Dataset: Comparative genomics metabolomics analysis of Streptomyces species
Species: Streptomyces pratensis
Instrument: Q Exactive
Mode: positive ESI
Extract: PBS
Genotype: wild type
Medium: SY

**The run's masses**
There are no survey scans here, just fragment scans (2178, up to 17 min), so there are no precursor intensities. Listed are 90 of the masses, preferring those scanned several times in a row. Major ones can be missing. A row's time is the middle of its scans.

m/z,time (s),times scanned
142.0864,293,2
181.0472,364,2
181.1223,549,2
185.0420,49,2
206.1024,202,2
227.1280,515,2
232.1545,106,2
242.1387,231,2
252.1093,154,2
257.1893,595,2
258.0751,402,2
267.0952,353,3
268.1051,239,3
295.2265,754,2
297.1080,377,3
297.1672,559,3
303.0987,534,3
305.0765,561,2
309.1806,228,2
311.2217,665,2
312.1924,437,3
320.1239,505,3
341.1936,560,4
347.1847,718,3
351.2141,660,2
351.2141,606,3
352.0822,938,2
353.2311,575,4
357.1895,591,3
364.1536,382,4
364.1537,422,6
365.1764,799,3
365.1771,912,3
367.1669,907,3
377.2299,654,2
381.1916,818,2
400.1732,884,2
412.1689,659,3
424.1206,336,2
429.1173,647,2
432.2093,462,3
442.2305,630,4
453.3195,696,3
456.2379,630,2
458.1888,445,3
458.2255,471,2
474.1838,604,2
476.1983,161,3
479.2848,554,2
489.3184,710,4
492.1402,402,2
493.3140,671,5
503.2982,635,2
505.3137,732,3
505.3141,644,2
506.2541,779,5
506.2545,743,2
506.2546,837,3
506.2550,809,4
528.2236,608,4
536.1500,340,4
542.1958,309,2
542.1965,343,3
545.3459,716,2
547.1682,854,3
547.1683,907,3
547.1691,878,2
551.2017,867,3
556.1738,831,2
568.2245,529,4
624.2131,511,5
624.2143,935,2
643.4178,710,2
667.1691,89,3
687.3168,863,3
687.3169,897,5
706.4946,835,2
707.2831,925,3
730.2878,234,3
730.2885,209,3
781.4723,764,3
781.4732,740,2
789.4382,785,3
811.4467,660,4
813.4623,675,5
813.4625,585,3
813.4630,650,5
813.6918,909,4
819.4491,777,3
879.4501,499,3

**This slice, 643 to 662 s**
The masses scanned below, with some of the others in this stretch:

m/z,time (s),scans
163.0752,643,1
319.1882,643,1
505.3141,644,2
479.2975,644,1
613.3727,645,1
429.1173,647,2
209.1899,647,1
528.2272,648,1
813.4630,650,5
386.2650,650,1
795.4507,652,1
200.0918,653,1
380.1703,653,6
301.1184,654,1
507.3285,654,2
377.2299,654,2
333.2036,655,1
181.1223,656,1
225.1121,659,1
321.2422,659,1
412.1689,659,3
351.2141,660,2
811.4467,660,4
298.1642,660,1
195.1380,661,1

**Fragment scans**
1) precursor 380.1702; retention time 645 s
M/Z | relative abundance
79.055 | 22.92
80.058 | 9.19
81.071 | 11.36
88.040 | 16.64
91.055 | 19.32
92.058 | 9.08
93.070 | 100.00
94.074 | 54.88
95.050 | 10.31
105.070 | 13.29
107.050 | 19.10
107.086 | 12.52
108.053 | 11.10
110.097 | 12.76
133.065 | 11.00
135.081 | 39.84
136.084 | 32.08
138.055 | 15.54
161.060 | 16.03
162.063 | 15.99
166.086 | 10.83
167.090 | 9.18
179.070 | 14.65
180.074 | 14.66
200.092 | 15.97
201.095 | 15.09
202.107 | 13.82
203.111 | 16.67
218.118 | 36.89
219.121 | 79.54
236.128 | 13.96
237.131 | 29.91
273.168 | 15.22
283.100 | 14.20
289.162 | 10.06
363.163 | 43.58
Tentative composition C19H26NO7+. Confidence 0.77.

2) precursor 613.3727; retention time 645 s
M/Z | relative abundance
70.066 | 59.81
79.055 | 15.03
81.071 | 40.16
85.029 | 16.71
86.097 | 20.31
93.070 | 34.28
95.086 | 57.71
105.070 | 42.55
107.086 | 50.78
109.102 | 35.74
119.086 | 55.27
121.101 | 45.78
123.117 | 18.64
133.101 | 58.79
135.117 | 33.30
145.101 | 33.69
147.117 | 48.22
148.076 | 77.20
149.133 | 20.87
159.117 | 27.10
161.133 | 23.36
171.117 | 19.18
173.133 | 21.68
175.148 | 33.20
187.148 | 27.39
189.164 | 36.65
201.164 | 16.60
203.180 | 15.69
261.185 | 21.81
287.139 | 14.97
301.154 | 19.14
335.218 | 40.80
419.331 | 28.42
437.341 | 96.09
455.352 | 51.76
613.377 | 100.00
Tentative formulas, best first: C30H54N4O7P+ 0.29. Precursor loses C6H8O6 to 437.341. Fragments with one fitting formula: 133.101 C10H13+, 119.086 C9H11+, 107.086 C8H11+, 95.086 C7H11+, 70.066 C4H8N+.

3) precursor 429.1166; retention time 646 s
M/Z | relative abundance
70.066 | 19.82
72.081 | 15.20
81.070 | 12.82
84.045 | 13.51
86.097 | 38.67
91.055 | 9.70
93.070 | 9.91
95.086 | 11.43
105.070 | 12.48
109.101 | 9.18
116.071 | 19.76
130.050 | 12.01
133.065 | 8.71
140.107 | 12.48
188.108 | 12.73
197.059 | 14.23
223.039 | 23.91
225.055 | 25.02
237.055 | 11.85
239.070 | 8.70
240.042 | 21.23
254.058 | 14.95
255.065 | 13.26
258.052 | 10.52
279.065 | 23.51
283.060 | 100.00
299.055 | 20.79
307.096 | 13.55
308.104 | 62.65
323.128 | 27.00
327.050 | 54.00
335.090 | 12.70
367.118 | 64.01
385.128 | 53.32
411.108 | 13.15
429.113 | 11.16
Tentative formulas, best first: C16H22N4O8P+ 0.08. Precursor loses H2O to 411.108, CO2 to 385.128, C6H10O4 to 283.060. Fragments with one fitting formula: 116.071 C5H10NO2+, 86.097 C5H12N+, 84.045 C4H6NO+, 81.070 C6H9+, 72.081 C4H10N+.

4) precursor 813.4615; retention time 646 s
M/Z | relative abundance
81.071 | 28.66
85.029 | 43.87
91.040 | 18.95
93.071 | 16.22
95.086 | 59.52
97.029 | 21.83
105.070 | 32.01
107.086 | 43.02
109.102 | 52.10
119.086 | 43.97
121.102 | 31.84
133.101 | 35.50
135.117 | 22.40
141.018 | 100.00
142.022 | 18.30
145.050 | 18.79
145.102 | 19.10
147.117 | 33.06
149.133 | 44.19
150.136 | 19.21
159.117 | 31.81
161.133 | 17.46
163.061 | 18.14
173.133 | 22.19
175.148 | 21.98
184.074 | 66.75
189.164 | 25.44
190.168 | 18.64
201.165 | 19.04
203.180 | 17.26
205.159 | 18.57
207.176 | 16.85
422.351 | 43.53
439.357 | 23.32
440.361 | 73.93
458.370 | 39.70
Fragments with one fitting formula: 149.133 C11H17+, 119.086 C9H11+, 109.102 C8H13+, 95.086 C7H11+, 85.029 C4H5O2+.

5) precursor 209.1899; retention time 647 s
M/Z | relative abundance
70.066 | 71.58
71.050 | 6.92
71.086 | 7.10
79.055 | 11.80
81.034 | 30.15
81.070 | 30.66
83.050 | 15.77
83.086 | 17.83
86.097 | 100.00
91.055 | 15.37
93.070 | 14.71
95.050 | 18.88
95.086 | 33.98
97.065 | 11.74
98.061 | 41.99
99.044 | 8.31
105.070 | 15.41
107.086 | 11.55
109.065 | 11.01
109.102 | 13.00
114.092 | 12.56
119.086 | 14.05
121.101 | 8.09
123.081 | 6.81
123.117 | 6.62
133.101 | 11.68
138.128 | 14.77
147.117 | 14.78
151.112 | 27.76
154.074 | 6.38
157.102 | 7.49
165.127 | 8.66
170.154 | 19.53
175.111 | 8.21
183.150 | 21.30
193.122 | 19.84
Fragments with one fitting formula: 151.112 C10H15O+, 95.086 C7H11+, 95.050 C6H7O+, 81.070 C6H9+, 81.034 C5H5O+.

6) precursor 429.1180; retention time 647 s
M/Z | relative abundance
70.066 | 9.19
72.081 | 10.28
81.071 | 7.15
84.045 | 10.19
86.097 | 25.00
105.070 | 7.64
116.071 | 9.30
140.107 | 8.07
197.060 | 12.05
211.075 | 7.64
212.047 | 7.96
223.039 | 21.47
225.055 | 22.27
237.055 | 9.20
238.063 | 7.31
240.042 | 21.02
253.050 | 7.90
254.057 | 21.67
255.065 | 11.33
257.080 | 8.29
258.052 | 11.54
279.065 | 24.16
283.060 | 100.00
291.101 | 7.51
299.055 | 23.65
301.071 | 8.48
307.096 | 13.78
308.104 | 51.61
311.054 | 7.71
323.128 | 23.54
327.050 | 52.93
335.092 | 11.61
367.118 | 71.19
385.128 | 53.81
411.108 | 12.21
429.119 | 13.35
Level 4: C22H21O9+.

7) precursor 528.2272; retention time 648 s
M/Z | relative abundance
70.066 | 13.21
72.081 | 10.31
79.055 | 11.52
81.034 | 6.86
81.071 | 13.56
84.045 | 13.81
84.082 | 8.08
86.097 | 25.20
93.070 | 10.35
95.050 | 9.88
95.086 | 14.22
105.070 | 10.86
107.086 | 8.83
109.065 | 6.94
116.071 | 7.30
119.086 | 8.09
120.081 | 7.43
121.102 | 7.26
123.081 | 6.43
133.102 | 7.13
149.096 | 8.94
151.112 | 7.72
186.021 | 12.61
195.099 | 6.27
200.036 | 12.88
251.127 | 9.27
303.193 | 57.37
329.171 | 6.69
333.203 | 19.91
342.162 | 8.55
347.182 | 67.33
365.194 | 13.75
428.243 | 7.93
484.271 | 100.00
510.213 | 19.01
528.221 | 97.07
Fragments with one fitting formula: 95.086 C7H11+, 86.097 C5H12N+, 84.045 C4H6NO+, 81.071 C6H9+, 70.066 C4H8N+.

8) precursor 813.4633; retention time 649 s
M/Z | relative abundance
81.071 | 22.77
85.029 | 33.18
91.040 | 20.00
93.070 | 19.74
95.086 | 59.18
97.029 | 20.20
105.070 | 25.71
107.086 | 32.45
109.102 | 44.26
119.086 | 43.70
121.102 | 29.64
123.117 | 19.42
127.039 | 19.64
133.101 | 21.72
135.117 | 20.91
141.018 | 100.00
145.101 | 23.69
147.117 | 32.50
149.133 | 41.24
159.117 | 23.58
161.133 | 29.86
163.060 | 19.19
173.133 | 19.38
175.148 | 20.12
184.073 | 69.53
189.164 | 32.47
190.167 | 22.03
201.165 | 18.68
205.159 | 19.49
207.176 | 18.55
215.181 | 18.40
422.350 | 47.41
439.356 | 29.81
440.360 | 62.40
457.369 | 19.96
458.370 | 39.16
Fragments with one fitting formula: 149.133 C11H17+, 119.086 C9H11+, 109.102 C8H13+, 95.086 C7H11+, 85.029 C4H5O2+.

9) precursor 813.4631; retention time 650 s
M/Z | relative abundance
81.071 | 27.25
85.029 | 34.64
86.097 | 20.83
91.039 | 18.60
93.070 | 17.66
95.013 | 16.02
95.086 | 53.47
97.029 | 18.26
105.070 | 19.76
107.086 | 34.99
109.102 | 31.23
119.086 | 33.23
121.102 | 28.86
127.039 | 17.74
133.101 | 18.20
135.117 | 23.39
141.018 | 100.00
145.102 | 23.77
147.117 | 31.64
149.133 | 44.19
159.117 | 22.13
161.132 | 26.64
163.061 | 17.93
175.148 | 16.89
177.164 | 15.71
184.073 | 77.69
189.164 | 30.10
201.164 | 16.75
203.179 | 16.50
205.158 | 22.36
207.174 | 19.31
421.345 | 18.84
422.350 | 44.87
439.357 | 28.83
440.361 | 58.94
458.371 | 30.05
Fragments with one fitting formula: 149.133 C11H17+, 141.018 C6H5O4+, 107.086 C8H11+, 95.086 C7H11+, 85.029 C4H5O2+.

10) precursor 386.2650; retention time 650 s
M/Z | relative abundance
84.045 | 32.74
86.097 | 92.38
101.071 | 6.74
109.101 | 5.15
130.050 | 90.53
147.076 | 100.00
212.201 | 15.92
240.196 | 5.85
C19H36N3O5+; most likely C19H35N3O5 as [M+H]+. No structure assigned. Confidence 0.95.
Structure candidates for C19H35N3O5 [M+H]+, most likely first: 0.06 CCCCCCCCCCCC(=O)NCC(=O)NC(CCC(N)=O)C(=O)O; 0.03 CCCCCCCC(=O)NC(CC(C)C)C(=O)NC(CCC(N)=O)C(=O)O (in silico); 0.03 CCCCCCCC(=O)NC(C(=O)NC(CCC(N)=O)C(=O)O)C(C)CC (in silico); 0.88 none of these

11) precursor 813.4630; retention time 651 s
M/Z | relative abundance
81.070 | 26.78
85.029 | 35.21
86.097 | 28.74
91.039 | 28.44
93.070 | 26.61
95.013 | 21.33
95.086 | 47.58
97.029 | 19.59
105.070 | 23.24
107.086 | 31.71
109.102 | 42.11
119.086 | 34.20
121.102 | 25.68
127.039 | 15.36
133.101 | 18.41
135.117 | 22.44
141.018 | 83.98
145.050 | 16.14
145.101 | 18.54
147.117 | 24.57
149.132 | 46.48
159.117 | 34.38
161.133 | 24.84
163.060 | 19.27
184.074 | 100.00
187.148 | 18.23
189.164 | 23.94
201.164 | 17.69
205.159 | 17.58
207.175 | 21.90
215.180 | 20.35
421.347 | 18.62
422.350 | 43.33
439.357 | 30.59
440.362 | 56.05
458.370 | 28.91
Fragments with one fitting formula: 159.117 C12H15+, 149.132 C11H17+, 109.102 C8H13+, 95.086 C7H11+, 85.029 C4H5O2+.

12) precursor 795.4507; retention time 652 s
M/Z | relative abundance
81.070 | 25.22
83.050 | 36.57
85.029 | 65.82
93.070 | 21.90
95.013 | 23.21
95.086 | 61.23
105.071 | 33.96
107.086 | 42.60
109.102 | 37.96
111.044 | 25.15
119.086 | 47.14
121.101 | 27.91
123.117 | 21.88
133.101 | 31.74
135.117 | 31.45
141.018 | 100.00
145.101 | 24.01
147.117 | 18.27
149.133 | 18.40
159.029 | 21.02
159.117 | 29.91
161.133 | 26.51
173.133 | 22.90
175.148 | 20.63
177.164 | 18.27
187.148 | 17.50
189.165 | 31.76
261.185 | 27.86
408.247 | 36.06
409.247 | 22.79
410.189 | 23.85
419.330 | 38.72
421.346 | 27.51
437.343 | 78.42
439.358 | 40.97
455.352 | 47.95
Level 4: C42H66O14 | [M+H]+.

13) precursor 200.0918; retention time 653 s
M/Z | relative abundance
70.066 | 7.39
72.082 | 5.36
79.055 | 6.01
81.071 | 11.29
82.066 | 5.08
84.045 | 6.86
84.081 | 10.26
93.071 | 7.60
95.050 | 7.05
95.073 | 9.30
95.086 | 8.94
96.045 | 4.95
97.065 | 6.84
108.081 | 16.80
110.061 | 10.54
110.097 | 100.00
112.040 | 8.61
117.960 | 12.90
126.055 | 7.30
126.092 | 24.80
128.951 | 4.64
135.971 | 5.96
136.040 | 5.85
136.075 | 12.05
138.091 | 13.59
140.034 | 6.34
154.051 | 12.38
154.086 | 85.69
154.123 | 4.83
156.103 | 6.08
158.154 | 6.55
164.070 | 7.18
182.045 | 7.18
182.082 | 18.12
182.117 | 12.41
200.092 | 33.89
The ion is C9H14NO4+. Confidence 1.00.

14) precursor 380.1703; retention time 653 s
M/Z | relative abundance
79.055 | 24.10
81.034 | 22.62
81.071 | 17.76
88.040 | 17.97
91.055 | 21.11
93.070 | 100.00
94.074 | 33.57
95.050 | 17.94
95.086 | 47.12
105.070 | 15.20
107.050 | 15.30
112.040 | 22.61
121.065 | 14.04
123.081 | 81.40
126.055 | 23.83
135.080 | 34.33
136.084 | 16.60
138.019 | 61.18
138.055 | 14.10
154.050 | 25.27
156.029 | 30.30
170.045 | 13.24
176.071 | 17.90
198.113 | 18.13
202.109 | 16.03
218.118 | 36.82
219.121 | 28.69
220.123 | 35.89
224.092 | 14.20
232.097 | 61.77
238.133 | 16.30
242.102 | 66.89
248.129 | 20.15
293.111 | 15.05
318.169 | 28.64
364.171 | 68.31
C19H26NO7+; most likely C19H25NO7 as [M+H]+. No structure assigned. Confidence 0.86.

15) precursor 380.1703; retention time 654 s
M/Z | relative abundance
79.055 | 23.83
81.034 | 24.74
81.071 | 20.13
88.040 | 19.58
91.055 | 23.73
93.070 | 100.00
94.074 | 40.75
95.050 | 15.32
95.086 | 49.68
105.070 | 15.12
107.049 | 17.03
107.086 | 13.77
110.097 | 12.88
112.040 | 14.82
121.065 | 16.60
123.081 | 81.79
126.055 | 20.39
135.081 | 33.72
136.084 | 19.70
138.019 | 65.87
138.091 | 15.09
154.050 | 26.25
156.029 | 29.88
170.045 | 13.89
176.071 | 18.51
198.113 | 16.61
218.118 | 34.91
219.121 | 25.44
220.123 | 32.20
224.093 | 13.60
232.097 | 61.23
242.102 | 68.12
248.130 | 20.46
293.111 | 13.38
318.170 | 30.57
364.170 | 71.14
C19H26NO7+; most likely C19H25NO7 as [M+H]+. No structure assigned. Confidence 0.86.

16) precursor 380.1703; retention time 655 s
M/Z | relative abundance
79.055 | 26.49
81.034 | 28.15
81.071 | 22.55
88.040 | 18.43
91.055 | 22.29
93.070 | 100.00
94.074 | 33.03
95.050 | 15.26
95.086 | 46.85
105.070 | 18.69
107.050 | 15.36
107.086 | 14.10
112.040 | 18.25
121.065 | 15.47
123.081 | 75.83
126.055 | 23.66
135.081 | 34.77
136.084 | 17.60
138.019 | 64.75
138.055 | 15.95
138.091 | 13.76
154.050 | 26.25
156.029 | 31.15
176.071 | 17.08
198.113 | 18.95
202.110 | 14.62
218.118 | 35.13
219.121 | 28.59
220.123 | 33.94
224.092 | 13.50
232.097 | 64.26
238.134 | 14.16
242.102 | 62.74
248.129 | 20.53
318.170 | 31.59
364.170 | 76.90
C19H26NO7+; most likely C19H25NO7 as [M+H]+. No structure assigned. Confidence 0.86.

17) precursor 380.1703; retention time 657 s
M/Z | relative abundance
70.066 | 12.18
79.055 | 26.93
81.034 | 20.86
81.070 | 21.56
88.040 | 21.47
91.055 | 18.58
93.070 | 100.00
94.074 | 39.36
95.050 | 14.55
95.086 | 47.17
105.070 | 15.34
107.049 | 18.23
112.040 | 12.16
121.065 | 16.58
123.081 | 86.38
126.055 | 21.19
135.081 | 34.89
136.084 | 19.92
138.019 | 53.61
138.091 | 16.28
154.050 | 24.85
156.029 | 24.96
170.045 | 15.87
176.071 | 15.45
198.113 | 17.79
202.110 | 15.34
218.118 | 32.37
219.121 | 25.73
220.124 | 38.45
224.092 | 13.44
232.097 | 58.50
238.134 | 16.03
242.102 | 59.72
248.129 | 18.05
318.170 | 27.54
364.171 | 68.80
C19H26NO7+; most likely C19H25NO7 as [M+H]+. No structure assigned. Confidence 0.86.

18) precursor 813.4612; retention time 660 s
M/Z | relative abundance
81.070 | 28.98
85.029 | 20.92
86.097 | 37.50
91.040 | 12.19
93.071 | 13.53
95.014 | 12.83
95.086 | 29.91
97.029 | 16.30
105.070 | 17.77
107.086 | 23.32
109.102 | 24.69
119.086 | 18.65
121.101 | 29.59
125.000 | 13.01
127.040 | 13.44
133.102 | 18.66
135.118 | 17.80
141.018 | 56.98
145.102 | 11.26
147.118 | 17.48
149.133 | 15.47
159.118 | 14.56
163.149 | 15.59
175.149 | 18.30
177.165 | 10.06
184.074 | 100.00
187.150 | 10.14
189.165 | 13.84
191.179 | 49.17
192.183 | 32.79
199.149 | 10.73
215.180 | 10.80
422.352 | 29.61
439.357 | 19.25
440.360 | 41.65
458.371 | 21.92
Fragments with one fitting formula: 121.101 C9H13+, 109.102 C8H13+, 95.086 C7H11+, 86.097 C5H12N+, 81.070 C6H9+.

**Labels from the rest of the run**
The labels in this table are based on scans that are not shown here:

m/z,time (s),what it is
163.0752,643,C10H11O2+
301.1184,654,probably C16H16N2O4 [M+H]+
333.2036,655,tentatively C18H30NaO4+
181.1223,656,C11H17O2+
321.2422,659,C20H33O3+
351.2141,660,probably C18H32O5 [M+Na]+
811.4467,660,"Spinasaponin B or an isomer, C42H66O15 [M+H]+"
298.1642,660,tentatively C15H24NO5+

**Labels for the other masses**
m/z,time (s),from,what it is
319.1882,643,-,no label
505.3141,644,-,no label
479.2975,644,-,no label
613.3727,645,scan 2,no label
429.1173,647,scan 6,C22H21O9+
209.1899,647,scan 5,no label
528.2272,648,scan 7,no label
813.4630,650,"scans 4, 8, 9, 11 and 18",no label
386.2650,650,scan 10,probably C19H35N3O5 [M+H]+
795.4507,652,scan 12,probably C42H66O14 [M+H]+
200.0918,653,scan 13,C9H14NO4+
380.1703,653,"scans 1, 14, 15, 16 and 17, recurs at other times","probably C19H25NO7 [M+H]+ (perhaps background, or a peak's tail)"
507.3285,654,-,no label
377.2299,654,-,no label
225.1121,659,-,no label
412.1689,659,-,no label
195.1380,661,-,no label